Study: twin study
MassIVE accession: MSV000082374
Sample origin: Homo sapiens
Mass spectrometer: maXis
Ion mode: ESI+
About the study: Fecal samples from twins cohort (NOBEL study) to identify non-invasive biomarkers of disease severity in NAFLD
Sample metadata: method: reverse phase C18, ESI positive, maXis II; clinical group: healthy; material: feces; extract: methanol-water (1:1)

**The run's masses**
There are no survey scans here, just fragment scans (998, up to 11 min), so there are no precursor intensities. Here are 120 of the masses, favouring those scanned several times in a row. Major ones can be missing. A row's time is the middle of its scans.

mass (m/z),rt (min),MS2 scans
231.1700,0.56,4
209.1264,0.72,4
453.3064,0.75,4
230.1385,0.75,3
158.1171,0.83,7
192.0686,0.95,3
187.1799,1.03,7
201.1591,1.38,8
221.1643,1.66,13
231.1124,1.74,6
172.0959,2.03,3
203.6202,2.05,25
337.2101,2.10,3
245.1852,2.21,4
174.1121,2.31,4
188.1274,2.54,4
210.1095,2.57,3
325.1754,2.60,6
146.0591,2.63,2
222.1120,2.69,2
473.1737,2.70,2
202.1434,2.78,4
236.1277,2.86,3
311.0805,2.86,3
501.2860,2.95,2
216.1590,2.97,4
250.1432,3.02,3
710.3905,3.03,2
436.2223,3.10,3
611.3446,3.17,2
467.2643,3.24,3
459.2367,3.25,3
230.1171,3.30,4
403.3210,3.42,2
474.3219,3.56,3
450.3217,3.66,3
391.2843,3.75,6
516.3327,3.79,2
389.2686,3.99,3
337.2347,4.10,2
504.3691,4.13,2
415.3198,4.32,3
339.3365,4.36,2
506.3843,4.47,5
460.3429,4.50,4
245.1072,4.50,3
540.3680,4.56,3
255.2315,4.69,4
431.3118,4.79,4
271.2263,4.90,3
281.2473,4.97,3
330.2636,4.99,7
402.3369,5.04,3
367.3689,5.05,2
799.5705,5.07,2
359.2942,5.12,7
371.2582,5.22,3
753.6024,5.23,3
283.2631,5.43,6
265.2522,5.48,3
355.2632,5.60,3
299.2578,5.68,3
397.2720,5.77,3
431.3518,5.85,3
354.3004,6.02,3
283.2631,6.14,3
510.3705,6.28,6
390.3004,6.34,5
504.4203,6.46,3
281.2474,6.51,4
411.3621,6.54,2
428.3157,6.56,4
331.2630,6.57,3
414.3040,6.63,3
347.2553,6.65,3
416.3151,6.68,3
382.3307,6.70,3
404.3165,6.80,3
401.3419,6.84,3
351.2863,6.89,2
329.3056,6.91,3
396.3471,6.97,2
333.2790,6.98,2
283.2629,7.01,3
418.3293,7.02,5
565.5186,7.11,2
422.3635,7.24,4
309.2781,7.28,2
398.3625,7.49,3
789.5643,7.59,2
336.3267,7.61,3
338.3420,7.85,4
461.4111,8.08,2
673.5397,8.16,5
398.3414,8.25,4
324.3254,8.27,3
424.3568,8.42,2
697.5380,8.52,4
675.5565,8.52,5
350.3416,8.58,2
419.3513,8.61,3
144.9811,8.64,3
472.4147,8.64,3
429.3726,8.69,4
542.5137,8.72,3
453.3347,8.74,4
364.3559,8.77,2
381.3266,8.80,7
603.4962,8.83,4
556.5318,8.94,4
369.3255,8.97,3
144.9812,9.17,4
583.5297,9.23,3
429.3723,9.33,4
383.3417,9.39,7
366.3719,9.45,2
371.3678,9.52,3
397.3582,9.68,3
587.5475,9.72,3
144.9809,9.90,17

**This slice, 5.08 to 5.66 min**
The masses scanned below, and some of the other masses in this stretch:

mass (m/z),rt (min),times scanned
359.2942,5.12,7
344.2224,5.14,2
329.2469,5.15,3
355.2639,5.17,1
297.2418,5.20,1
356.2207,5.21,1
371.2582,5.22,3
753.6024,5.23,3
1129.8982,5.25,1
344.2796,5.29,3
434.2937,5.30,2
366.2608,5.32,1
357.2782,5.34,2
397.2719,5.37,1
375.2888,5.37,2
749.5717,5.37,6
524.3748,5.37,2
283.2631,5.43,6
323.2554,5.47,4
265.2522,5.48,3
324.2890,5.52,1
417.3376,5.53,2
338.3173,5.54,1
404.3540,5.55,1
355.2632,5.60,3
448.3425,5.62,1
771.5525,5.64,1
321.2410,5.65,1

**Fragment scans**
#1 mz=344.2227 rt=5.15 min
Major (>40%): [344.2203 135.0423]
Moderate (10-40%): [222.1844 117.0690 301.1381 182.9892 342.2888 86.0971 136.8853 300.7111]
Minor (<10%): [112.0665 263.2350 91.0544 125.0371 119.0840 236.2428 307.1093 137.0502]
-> Ion formula C21H30NO3+; adduct and structure open. This scan alone may not settle the call.

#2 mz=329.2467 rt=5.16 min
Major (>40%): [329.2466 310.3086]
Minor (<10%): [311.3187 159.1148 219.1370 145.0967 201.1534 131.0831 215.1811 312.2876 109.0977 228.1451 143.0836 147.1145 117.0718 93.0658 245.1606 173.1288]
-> Tentative composition C22H33O2+.

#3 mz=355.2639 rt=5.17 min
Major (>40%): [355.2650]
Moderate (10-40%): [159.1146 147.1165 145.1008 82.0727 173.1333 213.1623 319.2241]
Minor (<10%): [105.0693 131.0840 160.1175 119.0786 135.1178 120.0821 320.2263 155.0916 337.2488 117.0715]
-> Mass differences fit H2O + NH3 to 320.2263. Low-mass fragments fit 155.0916 C6H11N4O+, 147.1165 C11H15+, 145.1008 C11H13+, 131.0840 C10H11+, 105.0693 C8H9+.

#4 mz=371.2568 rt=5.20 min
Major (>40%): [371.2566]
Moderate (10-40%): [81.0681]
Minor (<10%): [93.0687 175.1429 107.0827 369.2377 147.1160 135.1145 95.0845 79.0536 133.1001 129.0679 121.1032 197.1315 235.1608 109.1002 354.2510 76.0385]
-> Low-mass fragments fit 147.1160 C11H15+, 133.1001 C10H13+, 109.1002 C8H13+, 95.0845 C7H11+, 93.0687 C7H9+, 79.0536 C6H7+, 76.0385 C2H6NO2+.

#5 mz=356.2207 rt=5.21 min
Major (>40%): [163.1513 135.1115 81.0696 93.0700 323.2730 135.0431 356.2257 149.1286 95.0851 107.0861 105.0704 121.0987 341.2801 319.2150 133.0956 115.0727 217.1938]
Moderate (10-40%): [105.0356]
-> Low-mass fragments fit 135.1115 C5H15N2O2+, 133.0956 C5H13N2O2+, 95.0851 C7H11+, 93.0700 C7H9+, 81.0696 C6H9+.

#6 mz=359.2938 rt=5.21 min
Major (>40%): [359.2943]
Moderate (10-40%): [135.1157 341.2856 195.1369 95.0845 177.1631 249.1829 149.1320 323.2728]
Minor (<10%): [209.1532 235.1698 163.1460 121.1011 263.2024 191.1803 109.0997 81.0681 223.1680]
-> Tentatively Lithocholic acid, CC(CCC(=O)O)C1CCC2C3CCC4CC(O)CCC4(C)C3CCC12C (C24H40O3, [M+H-H2O]+). Estimated probability 0.52.
Possible structures for C24H40O3 [M+H-H2O]+ (probability):
- 52% Lithocholic acid, CC(CCC(=O)O)C1CCC2C3CCC4CC(O)CCC4(C)C3CCC12C
- 4% CC(CCC(=O)O)C1CCC2C3CCC4(O)CCCCC4(C)C3CCC12C
- 4% CC(CCC(=O)O)C1CCC2C3CCC4CCCC(O)C4(C)C3CCC12C
- 40% other
Assigned peaks:
- 359.2943 = precursor
- 323.2728 = C24H35+ loss of 2 H2O
- 249.1829 = C16H25O2+
- 223.1680 = C14H23O2+
- 209.1532 = C13H21O2+
- 195.1369 = C12H19O2+
- 177.1631 = C13H21+
- 149.1320 = C11H17+
- 135.1157 = C10H15+
- 121.1011 = C9H13+
- 109.0997 = C8H13+
- 95.0845 = C7H11+

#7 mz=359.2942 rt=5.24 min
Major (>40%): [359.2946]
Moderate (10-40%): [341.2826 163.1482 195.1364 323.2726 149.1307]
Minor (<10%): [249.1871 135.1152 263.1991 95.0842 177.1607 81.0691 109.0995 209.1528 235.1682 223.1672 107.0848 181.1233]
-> Tentatively Lithocholic acid, CC(CCC(=O)O)C1CCC2C3CCC4CC(O)CCC4(C)C3CCC12C (C24H40O3, [M+H-H2O]+). Estimated probability 0.52.
Possible structures for C24H40O3 [M+H-H2O]+ (probability):
- 52% Lithocholic acid, CC(CCC(=O)O)C1CCC2C3CCC4CC(O)CCC4(C)C3CCC12C
- 4% CC(CCC(=O)O)C1CCC2C3CCC4(O)CCCCC4(C)C3CCC12C
- 4% CC(CCC(=O)O)C1CCC2C3CCC4CCCC(O)C4(C)C3CCC12C
- 40% other
Assigned peaks:
- 359.2946 = precursor
- 341.2826 = C24H37O+ loss of H2O
- 323.2726 = C24H35+ loss of 2 H2O
- 263.1991 = C17H27O2+ loss of C7H12
- 235.1682 = C15H23O2+
- 223.1672 = C14H23O2+
- 209.1528 = C13H21O2+
- 195.1364 = C12H19O2+
- 163.1482 = C12H19+
- 135.1152 = C10H15+
- 107.0848 = C8H11+
- 95.0842 = C7H11+
- 81.0691 = C6H9+

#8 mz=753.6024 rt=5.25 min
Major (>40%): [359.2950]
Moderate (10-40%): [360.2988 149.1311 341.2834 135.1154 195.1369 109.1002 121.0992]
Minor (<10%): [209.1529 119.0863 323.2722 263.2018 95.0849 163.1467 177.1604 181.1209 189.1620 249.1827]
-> Ion formula C48H81O6+; adduct and structure open. Estimated probability 1.00. Likely class: Steroids and steroid derivatives.
Assigned peaks:
- 341.2834 = C24H37O+
- 323.2722 = C24H35+
- 249.1827 = C16H25O2+
- 209.1529 = C13H21O2+
- 195.1369 = C12H19O2+
- 189.1620 = C14H21+
- 181.1209 = C11H17O2+
- 163.1467 = C12H19+
- 149.1311 = C11H17+
- 135.1154 = C10H15+
- 109.1002 = C8H13+
- 95.0849 = C7H11+

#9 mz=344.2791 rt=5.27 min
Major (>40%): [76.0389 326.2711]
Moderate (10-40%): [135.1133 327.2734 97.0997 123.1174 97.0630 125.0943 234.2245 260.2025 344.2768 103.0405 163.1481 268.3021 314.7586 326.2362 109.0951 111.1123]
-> Ion formula C19H38NO4+; adduct and structure open.

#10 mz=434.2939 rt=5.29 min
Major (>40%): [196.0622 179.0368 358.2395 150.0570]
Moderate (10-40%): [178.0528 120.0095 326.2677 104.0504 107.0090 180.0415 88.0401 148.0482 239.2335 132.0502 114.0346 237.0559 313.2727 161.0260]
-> Tentatively CCCCCCCCCCCCCCCC(=O)NC(CSCC(O)CO)C(=O)O or a related isomer (C22H43NO5S, [M+H]+). Estimated probability 0.57. Likely class: Carboxylic acids and derivatives.
Assigned peaks:
- 358.2395 = C19H36NO3S+ loss of C3H8O2
- 326.2677 = C19H36NO3+
- 313.2727 = C19H37O3+
- 196.0622 = C6H14NO4S+
- 179.0368 = C6H11O4S+
- 178.0528 = C6H12NO3S+
- 161.0260 = C6H9O3S+
- 150.0570 = C5H12NO2S+

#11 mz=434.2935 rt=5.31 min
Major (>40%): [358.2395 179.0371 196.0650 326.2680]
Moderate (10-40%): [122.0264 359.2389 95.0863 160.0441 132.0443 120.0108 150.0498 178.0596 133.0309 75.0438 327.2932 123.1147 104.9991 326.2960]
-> Tentatively CCCCCCCCCCCCCCCC(=O)NC(CSCC(O)CO)C(=O)O or a related isomer (C22H43NO5S, [M+H]+). Estimated probability 0.57. Likely class: Carboxylic acids and derivatives.
Assigned peaks:
- 358.2395 = C19H36NO3S+ loss of C3H8O2
- 326.2680 = C19H36NO3+
- 179.0371 = C6H11O4S+
- 150.0498 = C9H10S+•
- 133.0309 = C5H9O2S+
- 132.0443 = C8H6NO+
- 122.0264 = C3H8NO2S+
- 120.0108 = C3H6NO2S+
- 104.9991 = C3H5O2S+
- 75.0438 = C3H7O2+

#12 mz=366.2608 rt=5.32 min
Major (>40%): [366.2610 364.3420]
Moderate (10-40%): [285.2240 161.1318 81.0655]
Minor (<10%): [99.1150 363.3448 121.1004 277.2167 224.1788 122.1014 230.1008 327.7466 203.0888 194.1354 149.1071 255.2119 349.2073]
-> Ion formula C19H37NNaO4+; adduct and structure open. This ion alone may not settle the call.

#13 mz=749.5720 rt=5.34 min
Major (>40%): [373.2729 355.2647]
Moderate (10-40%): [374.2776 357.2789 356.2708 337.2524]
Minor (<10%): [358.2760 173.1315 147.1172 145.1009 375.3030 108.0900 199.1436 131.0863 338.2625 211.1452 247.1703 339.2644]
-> Tentative composition C48H77O6+. This scan alone may not settle the call. Estimated probability 0.75.
Assigned peaks:
- 375.3030 = C28H39+
- 373.2729 = C24H37O3+
- 357.2789 = C24H37O2+
- 337.2524 = C24H33O+
- 173.1315 = C13H17+
- 145.1009 = C11H13+

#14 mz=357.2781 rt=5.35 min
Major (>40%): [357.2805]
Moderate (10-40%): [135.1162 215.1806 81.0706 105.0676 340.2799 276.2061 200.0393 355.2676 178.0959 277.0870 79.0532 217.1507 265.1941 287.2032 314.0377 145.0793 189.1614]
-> Low-mass fragments fit 135.1162 C10H15+, 79.0532 C6H7+.

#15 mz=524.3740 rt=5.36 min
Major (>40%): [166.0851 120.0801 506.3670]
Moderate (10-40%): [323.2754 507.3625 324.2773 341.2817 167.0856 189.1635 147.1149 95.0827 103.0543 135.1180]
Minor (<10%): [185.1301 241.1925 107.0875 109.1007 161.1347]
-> Low-mass fragments fit 120.0801 C8H10N+, 109.1007 C8H13+, 103.0543 C8H7+. Possible markers: 120.0801 (phenylalanine immonium).

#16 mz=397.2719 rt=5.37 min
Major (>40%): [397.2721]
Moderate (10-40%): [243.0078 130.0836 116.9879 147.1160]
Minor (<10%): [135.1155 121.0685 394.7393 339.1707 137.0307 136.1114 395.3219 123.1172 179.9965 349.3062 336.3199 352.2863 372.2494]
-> Ion formula C24H38NaO3+; adduct and structure open. This ion alone may not settle the call.

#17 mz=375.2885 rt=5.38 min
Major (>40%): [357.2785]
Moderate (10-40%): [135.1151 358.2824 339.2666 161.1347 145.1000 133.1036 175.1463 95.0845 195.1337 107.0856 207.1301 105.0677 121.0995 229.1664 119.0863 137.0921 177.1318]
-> Ion formula C24H39O3+; adduct and structure open.

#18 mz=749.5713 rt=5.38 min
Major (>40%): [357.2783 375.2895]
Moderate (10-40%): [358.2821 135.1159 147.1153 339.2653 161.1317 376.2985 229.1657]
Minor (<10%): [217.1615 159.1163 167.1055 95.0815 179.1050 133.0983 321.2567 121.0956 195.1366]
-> Tentative composition C48H77O6+. Estimated probability 0.70.
Assigned peaks:
- 375.2895 = C24H39O3+
- 357.2783 = C24H37O2+
- 339.2653 = C24H35O+
- 321.2567 = C24H33+
- 195.1366 = C12H19O2+
- 179.1050 = C11H15O2+
- 167.1055 = C10H15O2+
- 161.1317 = C12H17+
- 159.1163 = C12H15+
- 147.1153 = C11H15+
- 135.1159 = C10H15+

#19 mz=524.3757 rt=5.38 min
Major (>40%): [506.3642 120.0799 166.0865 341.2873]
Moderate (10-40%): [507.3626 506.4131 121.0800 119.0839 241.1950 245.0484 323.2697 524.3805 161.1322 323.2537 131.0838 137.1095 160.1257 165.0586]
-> Tentative composition C33H50NO4+.

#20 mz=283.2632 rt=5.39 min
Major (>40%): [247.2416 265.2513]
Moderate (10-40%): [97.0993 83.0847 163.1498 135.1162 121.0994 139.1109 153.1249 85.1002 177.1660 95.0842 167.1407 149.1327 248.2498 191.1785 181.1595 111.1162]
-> Ion formula C18H35O2+; adduct and structure open. Estimated probability 1.00.
Assigned peaks:
- 265.2513 = C18H33O+ loss of H2O
- 247.2416 = C18H31+ loss of 2 H2O
- 149.1327 = C11H17+
- 139.1109 = C9H15O+
- 135.1162 = C10H15+
- 111.1162 = C8H15+
- 95.0842 = C7H11+
- 85.1002 = C6H13+
- 83.0847 = C6H11+

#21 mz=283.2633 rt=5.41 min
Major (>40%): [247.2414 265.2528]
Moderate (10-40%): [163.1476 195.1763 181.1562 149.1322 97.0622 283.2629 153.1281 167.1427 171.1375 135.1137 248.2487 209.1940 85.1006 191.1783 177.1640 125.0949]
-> Ion formula C18H35O2+; adduct and structure open. Estimated probability 1.00.
Assigned peaks:
- 283.2629 = precursor
- 265.2528 = C18H33O+ loss of H2O
- 247.2414 = C18H31+ loss of 2 H2O
- 171.1375 = C10H19O2+
- 167.1427 = C11H19O+
- 149.1322 = C11H17+
- 125.0949 = C8H13O+
- 85.1006 = C6H13+

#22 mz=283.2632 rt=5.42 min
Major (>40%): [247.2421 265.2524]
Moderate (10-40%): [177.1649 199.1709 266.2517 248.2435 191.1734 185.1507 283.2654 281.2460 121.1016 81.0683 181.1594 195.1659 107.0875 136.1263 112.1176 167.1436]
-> Ion formula C18H35O2+; adduct and structure open.

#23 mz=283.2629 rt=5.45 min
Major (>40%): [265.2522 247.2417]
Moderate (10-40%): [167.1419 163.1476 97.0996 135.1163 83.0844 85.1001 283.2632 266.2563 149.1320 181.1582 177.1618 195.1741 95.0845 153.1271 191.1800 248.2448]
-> Ion formula C18H35O2+; adduct and structure open. Estimated probability 1.00.
Assigned peaks:
- 283.2632 = precursor
- 265.2522 = C18H33O+ loss of H2O
- 247.2417 = C18H31+ loss of 2 H2O
- 195.1741 = C13H23O+ loss of C5H12O
- 181.1582 = C12H21O+
- 167.1419 = C11H19O+
- 153.1271 = C10H17O+
- 149.1320 = C11H17+
- 135.1163 = C10H15+
- 95.0845 = C7H11+
- 85.1001 = C6H13+
- 83.0844 = C6H11+

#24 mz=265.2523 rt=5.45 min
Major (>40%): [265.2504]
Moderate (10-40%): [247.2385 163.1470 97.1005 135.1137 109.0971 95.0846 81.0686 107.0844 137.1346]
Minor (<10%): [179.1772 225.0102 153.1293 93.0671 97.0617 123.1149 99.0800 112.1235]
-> Ion formula C18H33O+; adduct and structure open.

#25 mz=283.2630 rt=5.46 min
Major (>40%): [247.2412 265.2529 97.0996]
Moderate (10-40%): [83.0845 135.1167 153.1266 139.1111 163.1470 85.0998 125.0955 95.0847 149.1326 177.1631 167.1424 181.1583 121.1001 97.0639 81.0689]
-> C18H35O2+; most likely C18H34O2 as [M+H]+. No structure assigned. Estimated probability 0.71. Likely class: Fatty Acyls.
Assigned peaks:
- 247.2412 = C18H31+ loss of 2 H2O
- 181.1583 = C12H21O+
- 167.1424 = C11H19O+
- 153.1266 = C10H17O+
- 149.1326 = C11H17+
- 139.1111 = C9H15O+
- 135.1167 = C10H15+
- 125.0955 = C8H13O+
- 121.1001 = C9H13+
- 97.0639 = C6H9O+
- 95.0847 = C7H11+
- 85.0998 = C6H13+
- 83.0845 = C6H11+
- 81.0689 = C6H9+

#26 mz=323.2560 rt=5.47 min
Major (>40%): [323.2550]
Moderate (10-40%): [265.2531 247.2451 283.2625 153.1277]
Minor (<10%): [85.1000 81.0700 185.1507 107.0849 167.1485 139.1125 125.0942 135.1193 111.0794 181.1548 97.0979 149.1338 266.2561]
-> Tentative composition C20H35O3+. This scan alone may not settle the call.

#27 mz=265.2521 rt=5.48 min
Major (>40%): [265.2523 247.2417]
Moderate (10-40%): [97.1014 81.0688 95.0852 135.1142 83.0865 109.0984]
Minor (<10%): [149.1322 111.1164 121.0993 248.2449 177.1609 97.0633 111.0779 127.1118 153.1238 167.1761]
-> Comes out with scan 25, and the two masses fit one molecule, C18H34O2, as [M+H]+ there and [M+H-H2O]+ here. So this ion is probably C18H33O+.
Assigned peaks:
- 265.2523 = precursor
- 247.2417 = C18H31+ loss of H2O
- 149.1322 = C11H17+
- 127.1118 = C8H15O+
- 111.1164 = C8H15+
- 97.1014 = C7H13+
- 95.0852 = C7H11+
- 81.0688 = C6H9+

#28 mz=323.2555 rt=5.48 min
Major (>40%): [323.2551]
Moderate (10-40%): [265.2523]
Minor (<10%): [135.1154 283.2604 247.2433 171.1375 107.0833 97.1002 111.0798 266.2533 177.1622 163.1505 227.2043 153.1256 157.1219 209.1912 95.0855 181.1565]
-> Tentative composition C18H36NaO3+. Estimated probability 0.85.
Assigned peaks:
- 323.2551 = precursor
- 283.2604 = C18H35O2+ loss of HNaO
- 265.2523 = C18H33O+
- 177.1622 = C13H21+
- 171.1375 = C10H19O2+
- 157.1219 = C9H17O2+
- 153.1256 = C10H17O+
- 135.1154 = C10H15+
- 111.0798 = C7H11O+
- 97.1002 = C7H13+
- 95.0855 = C7H11+

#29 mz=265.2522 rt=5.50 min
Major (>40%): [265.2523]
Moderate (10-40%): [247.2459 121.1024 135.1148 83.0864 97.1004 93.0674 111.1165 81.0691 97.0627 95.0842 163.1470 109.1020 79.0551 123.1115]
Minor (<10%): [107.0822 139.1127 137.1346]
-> Elutes with scan 25, and the two masses fit one molecule, C18H34O2, as [M+H]+ there and [M+H-H2O]+ here. The ion is then C18H33O+.

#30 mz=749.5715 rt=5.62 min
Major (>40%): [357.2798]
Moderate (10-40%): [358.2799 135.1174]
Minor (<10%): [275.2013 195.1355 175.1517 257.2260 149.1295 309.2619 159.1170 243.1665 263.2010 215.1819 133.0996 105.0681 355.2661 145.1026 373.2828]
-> Tentative composition C48H77O6+. This scan alone may not settle the call.

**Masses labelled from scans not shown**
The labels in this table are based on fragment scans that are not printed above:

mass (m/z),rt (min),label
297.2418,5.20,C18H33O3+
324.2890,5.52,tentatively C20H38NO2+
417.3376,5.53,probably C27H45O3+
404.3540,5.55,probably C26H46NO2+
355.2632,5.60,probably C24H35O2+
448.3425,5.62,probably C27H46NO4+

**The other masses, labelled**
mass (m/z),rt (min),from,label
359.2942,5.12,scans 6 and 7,"tentatively Lithocholic acid, C24H40O3 [M+H-H2O]+"
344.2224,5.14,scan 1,probably C21H30NO3+
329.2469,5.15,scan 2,tentatively C22H33O2+
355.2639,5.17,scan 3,no label
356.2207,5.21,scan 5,no label
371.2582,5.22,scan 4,no label
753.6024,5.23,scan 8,C48H81O6+
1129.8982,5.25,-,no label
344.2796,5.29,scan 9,probably C19H38NO4+
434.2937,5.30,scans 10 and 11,"tentatively CCCCCCCCCCCCCCCC(=O)NC(CSCC(O)CO)C(=O)O or an isomer, C22H43NO5S [M+H]+"
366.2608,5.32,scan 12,probably C19H37NNaO4+
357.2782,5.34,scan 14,no label
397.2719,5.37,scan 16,probably C24H38NaO3+
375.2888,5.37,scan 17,probably C24H39O3+
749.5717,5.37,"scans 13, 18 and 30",tentatively C48H77O6+
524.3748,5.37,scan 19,tentatively C33H50NO4+
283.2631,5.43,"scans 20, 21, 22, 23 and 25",probably C18H34O2 [M+H]+
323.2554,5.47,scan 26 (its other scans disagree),tentatively C20H35O3+
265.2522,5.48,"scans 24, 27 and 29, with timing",probably [M+H-H2O]+ of the molecule that gives 283.2631 (C18H34O2)
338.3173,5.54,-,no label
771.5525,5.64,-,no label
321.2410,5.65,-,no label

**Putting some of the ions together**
- At 5.43 min, 2 masses probably come from one molecule, C18H34O2: 283.2631 [M+H]+ and 265.2522 [M+H-H2O]+.